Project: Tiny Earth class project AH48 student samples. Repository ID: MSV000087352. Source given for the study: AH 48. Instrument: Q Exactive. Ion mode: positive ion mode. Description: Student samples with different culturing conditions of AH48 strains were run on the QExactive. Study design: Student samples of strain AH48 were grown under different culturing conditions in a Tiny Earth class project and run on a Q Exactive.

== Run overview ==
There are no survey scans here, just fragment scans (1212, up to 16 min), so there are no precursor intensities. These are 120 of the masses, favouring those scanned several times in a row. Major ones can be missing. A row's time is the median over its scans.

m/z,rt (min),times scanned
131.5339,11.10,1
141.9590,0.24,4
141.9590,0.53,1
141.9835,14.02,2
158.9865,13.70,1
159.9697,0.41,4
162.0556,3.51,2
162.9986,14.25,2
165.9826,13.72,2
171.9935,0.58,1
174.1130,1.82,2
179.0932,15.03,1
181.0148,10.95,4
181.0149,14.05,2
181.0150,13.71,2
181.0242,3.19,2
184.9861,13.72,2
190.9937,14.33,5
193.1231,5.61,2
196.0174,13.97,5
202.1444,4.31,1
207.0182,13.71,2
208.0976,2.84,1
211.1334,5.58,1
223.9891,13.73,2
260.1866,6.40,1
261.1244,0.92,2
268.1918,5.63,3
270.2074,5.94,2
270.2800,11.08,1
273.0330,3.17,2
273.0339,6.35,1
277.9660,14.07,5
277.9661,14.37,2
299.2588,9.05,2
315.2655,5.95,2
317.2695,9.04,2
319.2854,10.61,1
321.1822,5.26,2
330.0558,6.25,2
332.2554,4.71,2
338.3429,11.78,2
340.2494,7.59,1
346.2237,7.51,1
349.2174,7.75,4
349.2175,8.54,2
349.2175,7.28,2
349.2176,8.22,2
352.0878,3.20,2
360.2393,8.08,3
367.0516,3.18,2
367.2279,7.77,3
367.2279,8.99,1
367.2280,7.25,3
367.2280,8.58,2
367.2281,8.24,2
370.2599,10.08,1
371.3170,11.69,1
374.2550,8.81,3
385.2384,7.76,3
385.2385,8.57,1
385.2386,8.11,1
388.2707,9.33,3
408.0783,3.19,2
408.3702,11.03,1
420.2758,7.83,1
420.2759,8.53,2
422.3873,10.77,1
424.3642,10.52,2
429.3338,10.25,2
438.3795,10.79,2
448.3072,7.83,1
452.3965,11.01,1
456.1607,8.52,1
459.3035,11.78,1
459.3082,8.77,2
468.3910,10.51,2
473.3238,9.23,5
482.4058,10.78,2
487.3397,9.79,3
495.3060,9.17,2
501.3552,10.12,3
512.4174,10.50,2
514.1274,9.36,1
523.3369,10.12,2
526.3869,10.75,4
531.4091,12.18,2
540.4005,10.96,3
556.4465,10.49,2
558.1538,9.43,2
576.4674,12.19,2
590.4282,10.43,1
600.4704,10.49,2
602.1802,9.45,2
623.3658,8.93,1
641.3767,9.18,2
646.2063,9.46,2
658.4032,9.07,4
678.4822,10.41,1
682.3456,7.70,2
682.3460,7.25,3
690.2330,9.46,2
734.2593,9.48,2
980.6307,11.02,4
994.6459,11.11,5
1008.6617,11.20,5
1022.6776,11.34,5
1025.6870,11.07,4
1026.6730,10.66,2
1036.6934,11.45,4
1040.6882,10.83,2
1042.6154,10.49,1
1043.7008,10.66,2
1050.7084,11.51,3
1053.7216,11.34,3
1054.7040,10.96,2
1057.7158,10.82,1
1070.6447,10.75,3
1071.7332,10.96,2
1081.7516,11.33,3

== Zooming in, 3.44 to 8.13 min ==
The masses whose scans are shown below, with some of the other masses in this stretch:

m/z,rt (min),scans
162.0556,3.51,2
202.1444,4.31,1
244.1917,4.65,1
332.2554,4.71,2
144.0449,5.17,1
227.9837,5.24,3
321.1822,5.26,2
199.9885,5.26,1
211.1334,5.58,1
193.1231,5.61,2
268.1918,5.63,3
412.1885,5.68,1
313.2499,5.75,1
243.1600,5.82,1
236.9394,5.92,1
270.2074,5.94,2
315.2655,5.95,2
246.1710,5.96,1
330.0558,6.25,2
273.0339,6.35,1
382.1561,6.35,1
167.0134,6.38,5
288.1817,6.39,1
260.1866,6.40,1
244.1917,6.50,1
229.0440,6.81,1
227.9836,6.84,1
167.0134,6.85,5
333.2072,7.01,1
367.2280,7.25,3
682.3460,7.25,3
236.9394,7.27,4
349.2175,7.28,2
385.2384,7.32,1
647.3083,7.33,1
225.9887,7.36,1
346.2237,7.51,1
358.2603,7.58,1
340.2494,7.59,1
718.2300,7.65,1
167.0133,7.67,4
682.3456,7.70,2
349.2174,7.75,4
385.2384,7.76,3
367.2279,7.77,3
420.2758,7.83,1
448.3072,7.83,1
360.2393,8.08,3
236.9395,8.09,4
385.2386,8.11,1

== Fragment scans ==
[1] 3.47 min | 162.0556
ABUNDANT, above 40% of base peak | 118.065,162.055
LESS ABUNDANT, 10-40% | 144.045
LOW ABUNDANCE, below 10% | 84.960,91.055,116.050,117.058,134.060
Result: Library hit: Indole-3-carboxylic acid; C9H7NO2; [M+H]+; O=C(O)c1c[nH]c2ccccc12.
Assigned peaks:
- 162.055: C9H8NO2+ precursor
- 144.045: C9H6NO+
- 134.060: C8H8NO+
- 118.065: C8H8N+
- 116.050: C8H6N+
- 91.055: C7H7+

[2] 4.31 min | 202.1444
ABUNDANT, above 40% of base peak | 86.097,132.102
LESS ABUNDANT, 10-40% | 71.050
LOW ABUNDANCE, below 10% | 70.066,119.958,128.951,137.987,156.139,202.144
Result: C10H20NO3+; most likely C10H19NO3 as [M+H]+. No structure assigned. Estimated probability 1.00. Likely class: Carboxylic acids and derivatives.
Assigned peaks:
- 202.144: C10H20NO3+ precursor
- 156.139: C9H18NO+
- 132.102: C6H14NO2+
- 86.097: C5H12N+
- 71.050: C4H7O+

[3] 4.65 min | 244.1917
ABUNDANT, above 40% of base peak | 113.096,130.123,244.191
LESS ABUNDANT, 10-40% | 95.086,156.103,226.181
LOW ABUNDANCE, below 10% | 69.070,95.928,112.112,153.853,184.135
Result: C13H26NO3+; most likely C13H25NO3 as [M+H]+. No structure assigned. Estimated probability 0.98.
Assigned peaks:
- 244.191: C13H26NO3+ precursor
- 226.181: C13H24NO2+
- 156.103: C8H14NO2+
- 130.123: C7H16NO+
- 113.096: C7H13O+
- 112.112: C7H14N+
- 95.086: C7H11+
- 69.070: C5H9+
Possible structures for C13H25NO3 [M+H]+ (probability):
- 6-hydroxy-N-(6-oxoheptyl)hexanamide, CC(=O)CCCCCNC(=O)CCCCCO (0.50)
- something else (0.50)

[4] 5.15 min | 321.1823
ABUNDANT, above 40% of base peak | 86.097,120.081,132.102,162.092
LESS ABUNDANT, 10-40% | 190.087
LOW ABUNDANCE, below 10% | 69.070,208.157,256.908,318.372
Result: C17H25N2O4+; most likely C17H24N2O4 as [M+H]+. No structure assigned. Estimated probability 0.98. Likely class: Carboxylic acids and derivatives.
Assigned peaks:
- 190.087: C11H12NO2+
- 162.092: C10H12NO+
- 132.102: C6H14NO2+
- 120.081: C8H10N+
- 86.097: C5H12N+
Possible structures for C17H24N2O4 [M+H]+ (probability):
- CC(=O)NC(Cc1ccccc1)C(=O)NC(CC(C)C)C(=O)O (0.45)
- CC(=O)NC(CC(C)C)C(=O)NC(Cc1ccccc1)C(=O)O (0.09)
- something else (0.46)

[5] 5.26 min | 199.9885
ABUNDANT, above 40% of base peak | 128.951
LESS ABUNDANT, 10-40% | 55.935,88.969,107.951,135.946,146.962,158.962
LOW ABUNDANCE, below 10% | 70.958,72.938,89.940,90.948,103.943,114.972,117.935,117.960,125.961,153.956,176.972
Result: Reads as inorganic or metal-containing ion. Estimated probability 0.80.

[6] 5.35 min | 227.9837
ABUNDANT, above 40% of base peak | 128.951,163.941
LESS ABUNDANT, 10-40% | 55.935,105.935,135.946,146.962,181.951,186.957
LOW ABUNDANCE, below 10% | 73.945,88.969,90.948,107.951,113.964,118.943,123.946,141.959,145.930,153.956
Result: Reads as inorganic or metal-containing ion. Estimated probability 0.80.

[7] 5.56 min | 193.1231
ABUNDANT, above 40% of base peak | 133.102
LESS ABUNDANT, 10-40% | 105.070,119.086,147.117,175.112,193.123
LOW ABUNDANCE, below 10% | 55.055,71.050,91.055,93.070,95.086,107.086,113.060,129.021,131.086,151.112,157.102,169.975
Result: The ion is C12H17O2+. Estimated probability 1.00.
Assigned peaks:
- 193.123: C12H17O2+ precursor
- 175.112: C12H15O+
- 157.102: C12H13+
- 147.117: C11H15+
- 133.102: C10H13+
- 119.086: C9H11+
- 107.086: C8H11+
- 105.070: C8H9+
- 91.055: C7H7+

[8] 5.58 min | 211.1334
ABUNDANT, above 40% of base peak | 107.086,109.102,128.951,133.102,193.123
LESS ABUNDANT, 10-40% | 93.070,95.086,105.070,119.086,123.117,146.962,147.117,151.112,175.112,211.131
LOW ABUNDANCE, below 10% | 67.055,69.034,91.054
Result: C12H19O3+; most likely C12H18O3 as [M+H]+. No structure assigned. Estimated probability 0.77.
Assigned peaks:
- 211.131: C12H19O3+ precursor
- 193.123: C12H17O2+
- 175.112: C12H15O+
- 151.112: C10H15O+
- 147.117: C11H15+
- 133.102: C10H13+
- 123.117: C9H15+
- 119.086: C9H11+
- 109.102: C8H13+
- 107.086: C8H11+
- 105.070: C8H9+
- 95.086: C7H11+
- 93.070: C7H9+
- 91.054: C7H7+
- 69.034: C4H5O+
- 67.055: C5H7+

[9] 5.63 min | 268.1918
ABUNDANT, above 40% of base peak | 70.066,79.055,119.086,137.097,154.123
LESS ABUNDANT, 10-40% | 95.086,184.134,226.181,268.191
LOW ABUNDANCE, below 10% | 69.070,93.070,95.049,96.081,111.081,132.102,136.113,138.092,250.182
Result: The ion is C15H26NO3+. Estimated probability 1.00.
Assigned peaks:
- 268.191: C15H26NO3+ precursor
- 250.182: C15H24NO2+
- 226.181: C13H24NO2+
- 184.134: C10H18NO2+
- 154.123: C9H16NO+
- 138.092: C8H12NO+
- 137.097: C9H13O+
- 136.113: C9H14N+
- 132.102: C6H14NO2+
- 119.086: C9H11+
- 111.081: C7H11O+
- 96.081: C6H10N+
- 95.086: C7H11+
- 95.049: C6H7O+
- 93.070: C7H9+
- 79.055: C6H7+
- 70.066: C4H8N+
- 69.070: C5H9+

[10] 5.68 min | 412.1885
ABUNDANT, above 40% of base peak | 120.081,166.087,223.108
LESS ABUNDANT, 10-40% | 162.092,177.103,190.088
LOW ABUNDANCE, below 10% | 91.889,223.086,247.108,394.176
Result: C22H26N3O5+; most likely C22H25N3O5 as [M+H]+. No structure assigned. Estimated probability 1.00.
Assigned peaks:
- 223.108: C11H15N2O3+
- 190.088: C11H12NO2+
- 177.103: C10H13N2O+
- 166.087: C9H12NO2+
- 162.092: C10H12NO+
- 120.081: C8H10N+
Possible structures for C22H25N3O5 [M+H]+ (probability):
- CC(=O)NC(Cc1ccccc1)C(=O)NCC(=O)NC(Cc1ccccc1)C(=O)O (in silico) (0.22)
- something else (0.78)

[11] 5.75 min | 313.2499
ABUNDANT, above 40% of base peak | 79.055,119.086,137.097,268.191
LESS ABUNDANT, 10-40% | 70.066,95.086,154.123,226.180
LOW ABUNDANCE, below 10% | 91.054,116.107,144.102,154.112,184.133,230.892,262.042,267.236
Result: Ion formula probably C17H33N2O3+. Estimated probability 0.60.
Assigned peaks:
- 268.191: C15H26NO3+
- 226.180: C13H24NO2+
- 184.133: C10H18NO2+
- 154.123: C9H16NO+
- 144.102: C7H14NO2+
- 137.097: C9H13O+
- 119.086: C9H11+
- 116.107: C6H14NO+
- 95.086: C7H11+
- 91.054: C7H7+
- 79.055: C6H7+
- 70.066: C4H8N+

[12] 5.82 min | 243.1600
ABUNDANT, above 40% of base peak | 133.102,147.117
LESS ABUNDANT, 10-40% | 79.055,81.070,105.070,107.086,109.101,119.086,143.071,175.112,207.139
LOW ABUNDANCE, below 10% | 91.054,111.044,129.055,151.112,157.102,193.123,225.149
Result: C13H23O4+; most likely C13H22O4 as [M+H]+. No structure assigned. Estimated probability 0.80.
Assigned peaks:
- 225.149: C13H21O3+
- 207.139: C13H19O2+
- 193.123: C12H17O2+
- 175.112: C12H15O+
- 157.102: C12H13+
- 151.112: C10H15O+
- 147.117: C11H15+
- 143.071: C7H11O3+
- 133.102: C10H13+
- 129.055: C6H9O3+
- 119.086: C9H11+
- 111.044: C6H7O2+
- 109.101: C8H13+
- 107.086: C8H11+
- 105.070: C8H9+
- 91.054: C7H7+
- 81.070: C6H9+
- 79.055: C6H7+

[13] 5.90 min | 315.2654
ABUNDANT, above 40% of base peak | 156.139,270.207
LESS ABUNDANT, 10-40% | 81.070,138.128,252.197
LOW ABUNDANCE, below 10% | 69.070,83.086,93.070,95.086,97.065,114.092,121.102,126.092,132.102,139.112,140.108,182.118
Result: Precursor loses C2H7N to 270.207. Candidate ion formulas, none certain: C17H35N2O3+, score 0.89. The first would be C17H34N2O3 as [M+H]+. Under C17H35N2O3+: fragments: 270.207 C15H28NO3+, 252.197 C15H26NO2+, 156.139 C9H18NO+, 140.108 C8H14NO+, 139.112 C9H15O+, 138.128 C9H16N+, 132.102 C6H14NO2+, 121.102 C9H13+, 81.070 C6H9+.

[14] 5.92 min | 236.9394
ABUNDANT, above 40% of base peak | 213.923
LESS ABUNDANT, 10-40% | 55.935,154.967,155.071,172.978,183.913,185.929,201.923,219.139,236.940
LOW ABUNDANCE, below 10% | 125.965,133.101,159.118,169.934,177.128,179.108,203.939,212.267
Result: Reads as inorganic or metal-containing ion. Estimated probability 0.80.

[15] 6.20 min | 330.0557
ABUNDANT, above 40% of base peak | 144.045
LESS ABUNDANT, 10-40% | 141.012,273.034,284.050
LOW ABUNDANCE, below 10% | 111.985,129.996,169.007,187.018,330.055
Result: [M+H]+ of C15H11N3O4S, probably Indolokine A3, O=C(O)CNC(=O)c1csc(C(=O)c2c[nH]c3ccccc23)n1. Estimated probability 0.79. Likely class: Carboxylic acids and derivatives.
Assigned peaks:
- 330.055: C15H12N3O4S+ precursor
- 284.050: C14H10N3O2S+
- 273.034: C13H9N2O3S+
- 169.007: C6H5N2O2S+
- 144.045: C9H6NO+ (*C(=O)c1c[nH]c2ccccc12)
- 141.012: C5H5N2OS+
- 129.996: C4H4NO2S+
Possible structures for C15H11N3O4S [M+H]+ (probability):
- Indolokine A3, O=C(O)CNC(=O)c1csc(C(=O)c2c[nH]c3ccccc23)n1 (0.79)
- something else (0.21)

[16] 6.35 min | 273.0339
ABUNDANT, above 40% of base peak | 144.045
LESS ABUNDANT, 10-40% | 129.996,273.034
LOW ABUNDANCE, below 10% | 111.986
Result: [M+H]+ of C13H8N2O3S, probably Indolokine A5, O=C(O)c1csc(C(=O)c2c[nH]c3ccccc23)n1. Estimated probability 0.73.
Assigned peaks:
- 273.034: C13H9N2O3S+ precursor
- 144.045: C9H6NO+ (*C(=O)c1c[nH]c2ccccc12)
- 129.996: C4H4NO2S+ (*c1nc(C(=O)O)cs1)
Possible structures for C13H8N2O3S [M+H]+ (probability):
- Indolokine A5, O=C(O)c1csc(C(=O)c2c[nH]c3ccccc23)n1 (0.73)
- 1H-indole-3-carbonyl 1,3-thiazole-4-carboxylate, O=C(OC(=O)c1c[nH]c2ccccc12)c1cscn1 (0.03)
- something else (0.24)

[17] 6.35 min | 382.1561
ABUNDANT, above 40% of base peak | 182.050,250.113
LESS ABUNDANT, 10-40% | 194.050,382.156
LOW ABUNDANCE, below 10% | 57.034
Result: [M+H]+ of C16H23N5O4S, probably CSc1nc(NCC=C(C)C)c2ncn(C3OC(CO)C(O)C3O)c2n1. Estimated probability 0.78.
Assigned peaks:
- 382.156: C16H24N5O4S+ precursor
- 250.113: C11H16N5S+ (*n1cnc2c(NCC=C(C)C)nc(SC)nc21)
- 194.050: C7H8N5S+
- 182.050: C6H8N5S+
Possible structures for C16H23N5O4S [M+H]+ (probability):
- CSc1nc(NCC=C(C)C)c2ncn(C3OC(CO)C(O)C3O)c2n1 (0.78)
- something else (0.22)

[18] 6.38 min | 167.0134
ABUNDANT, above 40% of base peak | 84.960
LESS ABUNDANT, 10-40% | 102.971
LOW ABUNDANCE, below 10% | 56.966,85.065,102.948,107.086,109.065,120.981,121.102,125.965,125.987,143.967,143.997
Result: Reads as inorganic or metal-containing ion. Estimated probability 0.80.

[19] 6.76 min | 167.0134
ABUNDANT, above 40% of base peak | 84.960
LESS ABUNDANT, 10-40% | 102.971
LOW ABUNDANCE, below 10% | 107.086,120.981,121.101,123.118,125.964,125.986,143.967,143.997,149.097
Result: Reads as inorganic or metal-containing ion. Estimated probability 0.80.

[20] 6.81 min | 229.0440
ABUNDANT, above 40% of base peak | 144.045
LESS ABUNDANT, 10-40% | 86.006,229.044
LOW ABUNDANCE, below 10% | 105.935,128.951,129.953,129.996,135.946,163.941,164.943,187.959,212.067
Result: [M+H]+ of C12H8N2OS, probably Indothiazinone, O=C(c1nccs1)c1c[nH]c2ccccc12. Estimated probability 0.80.
Assigned peaks:
- 229.044: C12H9N2OS+ precursor
- 144.045: C9H6NO+ (*C(=O)c1c[nH]c2ccccc12)
- 86.006: C3H4NS+
Possible structures for C12H8N2OS [M+H]+ (probability):
- Indothiazinone, O=C(c1nccs1)c1c[nH]c2ccccc12 (0.80)
- something else (0.20)

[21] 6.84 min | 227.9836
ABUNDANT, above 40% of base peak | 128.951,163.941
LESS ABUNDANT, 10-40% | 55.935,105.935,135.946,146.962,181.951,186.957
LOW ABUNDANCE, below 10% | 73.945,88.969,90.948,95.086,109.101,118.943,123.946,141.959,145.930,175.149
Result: Reads as inorganic or metal-containing ion. Estimated probability 0.80.

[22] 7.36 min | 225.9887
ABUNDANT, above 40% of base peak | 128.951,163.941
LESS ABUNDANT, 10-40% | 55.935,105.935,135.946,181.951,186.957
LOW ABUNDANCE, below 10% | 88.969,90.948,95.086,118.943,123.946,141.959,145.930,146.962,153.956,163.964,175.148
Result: Reads as inorganic or metal-containing ion. Estimated probability 0.80.

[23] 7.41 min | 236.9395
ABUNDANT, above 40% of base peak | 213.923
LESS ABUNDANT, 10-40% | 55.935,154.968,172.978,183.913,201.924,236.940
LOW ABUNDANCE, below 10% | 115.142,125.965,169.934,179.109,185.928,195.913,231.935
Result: Reads as inorganic or metal-containing ion. Estimated probability 0.80.

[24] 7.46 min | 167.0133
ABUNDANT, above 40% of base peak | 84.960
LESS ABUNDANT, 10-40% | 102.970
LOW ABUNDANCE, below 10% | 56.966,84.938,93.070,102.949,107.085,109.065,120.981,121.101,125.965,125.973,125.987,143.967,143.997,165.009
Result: Reads as inorganic or metal-containing ion. Estimated probability 0.80.

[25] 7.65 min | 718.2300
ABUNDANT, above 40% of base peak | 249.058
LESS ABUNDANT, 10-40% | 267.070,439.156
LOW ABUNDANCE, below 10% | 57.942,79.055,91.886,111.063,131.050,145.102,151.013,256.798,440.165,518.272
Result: Unassigned.

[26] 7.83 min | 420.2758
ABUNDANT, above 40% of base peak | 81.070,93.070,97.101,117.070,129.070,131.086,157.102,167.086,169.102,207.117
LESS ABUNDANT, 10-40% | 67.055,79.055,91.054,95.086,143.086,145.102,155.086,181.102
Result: [M+NH4]+ of C24H34O5; a weak lead is Macrolactin A, CC1CCCC=CC=CC(O)CC(O)CC=CC=CC(O)CC=CC=CC(=O)O1 or something close to it. Estimated probability 0.51.
Assigned peaks:
- 207.117: C16H15+
- 181.102: C14H13+
- 169.102: C13H13+
- 167.086: C13H11+
- 157.102: C12H13+
- 155.086: C12H11+
- 145.102: C11H13+
- 143.086: C11H11+
- 131.086: C10H11+
- 129.070: C10H9+
- 117.070: C9H9+
- 97.101: C7H13+
- 95.086: C7H11+
- 93.070: C7H9+
- 91.054: C7H7+
- 81.070: C6H9+
- 79.055: C6H7+
- 67.055: C5H7+
Possible structures for C24H34O5 [M+NH4]+ (probability):
- Macrolactin A, CC1CCCC=CC=CC(O)CC(O)CC=CC=CC(O)CC=CC=CC(=O)O1 (0.40)
- Macrolactin L, CC1CCCC(O)C=CC2C(O)CC(O)CC2C=CC=CCC=CC=CC(=O)O1 (0.06)
- something else (0.54)

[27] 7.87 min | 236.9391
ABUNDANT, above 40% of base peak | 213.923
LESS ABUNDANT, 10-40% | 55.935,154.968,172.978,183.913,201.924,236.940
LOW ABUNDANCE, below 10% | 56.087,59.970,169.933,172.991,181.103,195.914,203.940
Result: Reads as inorganic or metal-containing ion. Estimated probability 0.80.

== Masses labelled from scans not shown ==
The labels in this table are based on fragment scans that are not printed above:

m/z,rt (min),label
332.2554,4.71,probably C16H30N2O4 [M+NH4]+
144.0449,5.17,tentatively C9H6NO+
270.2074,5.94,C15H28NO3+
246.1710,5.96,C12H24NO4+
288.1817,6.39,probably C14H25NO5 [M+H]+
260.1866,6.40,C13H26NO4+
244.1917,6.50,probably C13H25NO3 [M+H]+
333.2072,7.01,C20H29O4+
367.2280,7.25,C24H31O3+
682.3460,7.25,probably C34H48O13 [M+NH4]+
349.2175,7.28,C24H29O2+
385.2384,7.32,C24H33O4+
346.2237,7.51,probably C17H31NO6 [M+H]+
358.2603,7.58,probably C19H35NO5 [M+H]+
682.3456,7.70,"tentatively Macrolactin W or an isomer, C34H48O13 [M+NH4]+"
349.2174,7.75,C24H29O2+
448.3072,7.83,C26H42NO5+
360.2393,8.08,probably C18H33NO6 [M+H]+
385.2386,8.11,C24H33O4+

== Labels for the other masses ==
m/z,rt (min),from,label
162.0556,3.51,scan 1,"putatively Indole-3-carboxylic acid, C9H7NO2 [M+H]+"
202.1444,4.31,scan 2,probably C10H19NO3 [M+H]+
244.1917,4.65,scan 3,probably C13H25NO3 [M+H]+
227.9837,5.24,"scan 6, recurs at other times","probably an inorganic or metal-containing ion (perhaps background, or a peak's tail)"
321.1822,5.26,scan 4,probably C17H24N2O4 [M+H]+
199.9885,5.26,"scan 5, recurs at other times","probably an inorganic or metal-containing ion (perhaps background, or a peak's tail)"
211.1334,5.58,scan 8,probably C12H18O3 [M+H]+
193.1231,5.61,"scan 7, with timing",probably [M+H-H2O]+ of the molecule that gives 211.1334 (C12H18O3)
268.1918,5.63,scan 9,C15H26NO3+
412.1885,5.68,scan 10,probably C22H25N3O5 [M+H]+
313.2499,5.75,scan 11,tentatively C17H33N2O3+
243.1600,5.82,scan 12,probably C13H22O4 [M+H]+
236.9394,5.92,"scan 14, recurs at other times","probably an inorganic or metal-containing ion (perhaps background, or a peak's tail)"
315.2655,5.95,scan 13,unknown
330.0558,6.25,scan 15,"likely Indolokine A3, C15H11N3O4S [M+H]+"
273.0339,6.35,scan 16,"likely Indolokine A5, C13H8N2O3S [M+H]+"
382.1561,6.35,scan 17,"likely CSc1nc(NCC=C(C)C)c2ncn(C3OC(CO)C(O)C3O)c2n1, C16H23N5O4S [M+H]+"
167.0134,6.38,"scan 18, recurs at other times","probably an inorganic or metal-containing ion (perhaps background, or a peak's tail)"
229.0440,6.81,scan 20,"likely Indothiazinone, C12H8N2OS [M+H]+"
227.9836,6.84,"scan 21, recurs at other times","probably an inorganic or metal-containing ion (perhaps background, or a peak's tail)"
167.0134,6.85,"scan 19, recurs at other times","probably an inorganic or metal-containing ion (perhaps background, or a peak's tail)"
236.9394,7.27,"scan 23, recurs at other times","probably an inorganic or metal-containing ion (perhaps background, or a peak's tail)"
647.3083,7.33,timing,probably [M+H-H2O]+ of the molecule that gives 682.3460 (C34H48O13)
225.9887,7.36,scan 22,probably an inorganic or metal-containing ion
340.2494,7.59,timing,probably [M+H-H2O]+ of the molecule that gives 358.2603 (C19H35NO5)
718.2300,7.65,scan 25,unknown
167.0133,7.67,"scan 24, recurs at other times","probably an inorganic or metal-containing ion (perhaps background, or a peak's tail)"
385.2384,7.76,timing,probably [M+H-H2O]+ of the molecule that gives 420.2758 (tentatively Macrolactin A or an isomer)
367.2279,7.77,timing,probably [M+H-2H2O]+ of the molecule that gives 420.2758 (tentatively Macrolactin A or an isomer)
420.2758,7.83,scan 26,"tentatively Macrolactin A or an isomer, C24H34O5 [M+NH4]+"
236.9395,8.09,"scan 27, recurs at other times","probably an inorganic or metal-containing ion (perhaps background, or a peak's tail)"

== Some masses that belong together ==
- At 5.58 min, 2 masses probably come from one molecule, C12H18O3: 211.1334 [M+H]+ and 193.1231 [M+H-H2O]+.
- At 7.25 min, 2 masses probably come from one molecule, C34H48O13: 682.3460 [M+NH4]+ and 647.3083 [M+H-H2O]+.
- At 7.58 min, 2 masses probably come from one molecule, C19H35NO5: 358.2603 [M+H]+ and 340.2494 [M+H-H2O]+.
- At 7.83 min, 3 masses probably come from one molecule, tentatively Macrolactin A or an isomer (C24H34O5): 420.2758 [M+NH4]+, 385.2384 [M+H-H2O]+ and 367.2279 [M+H-2H2O]+.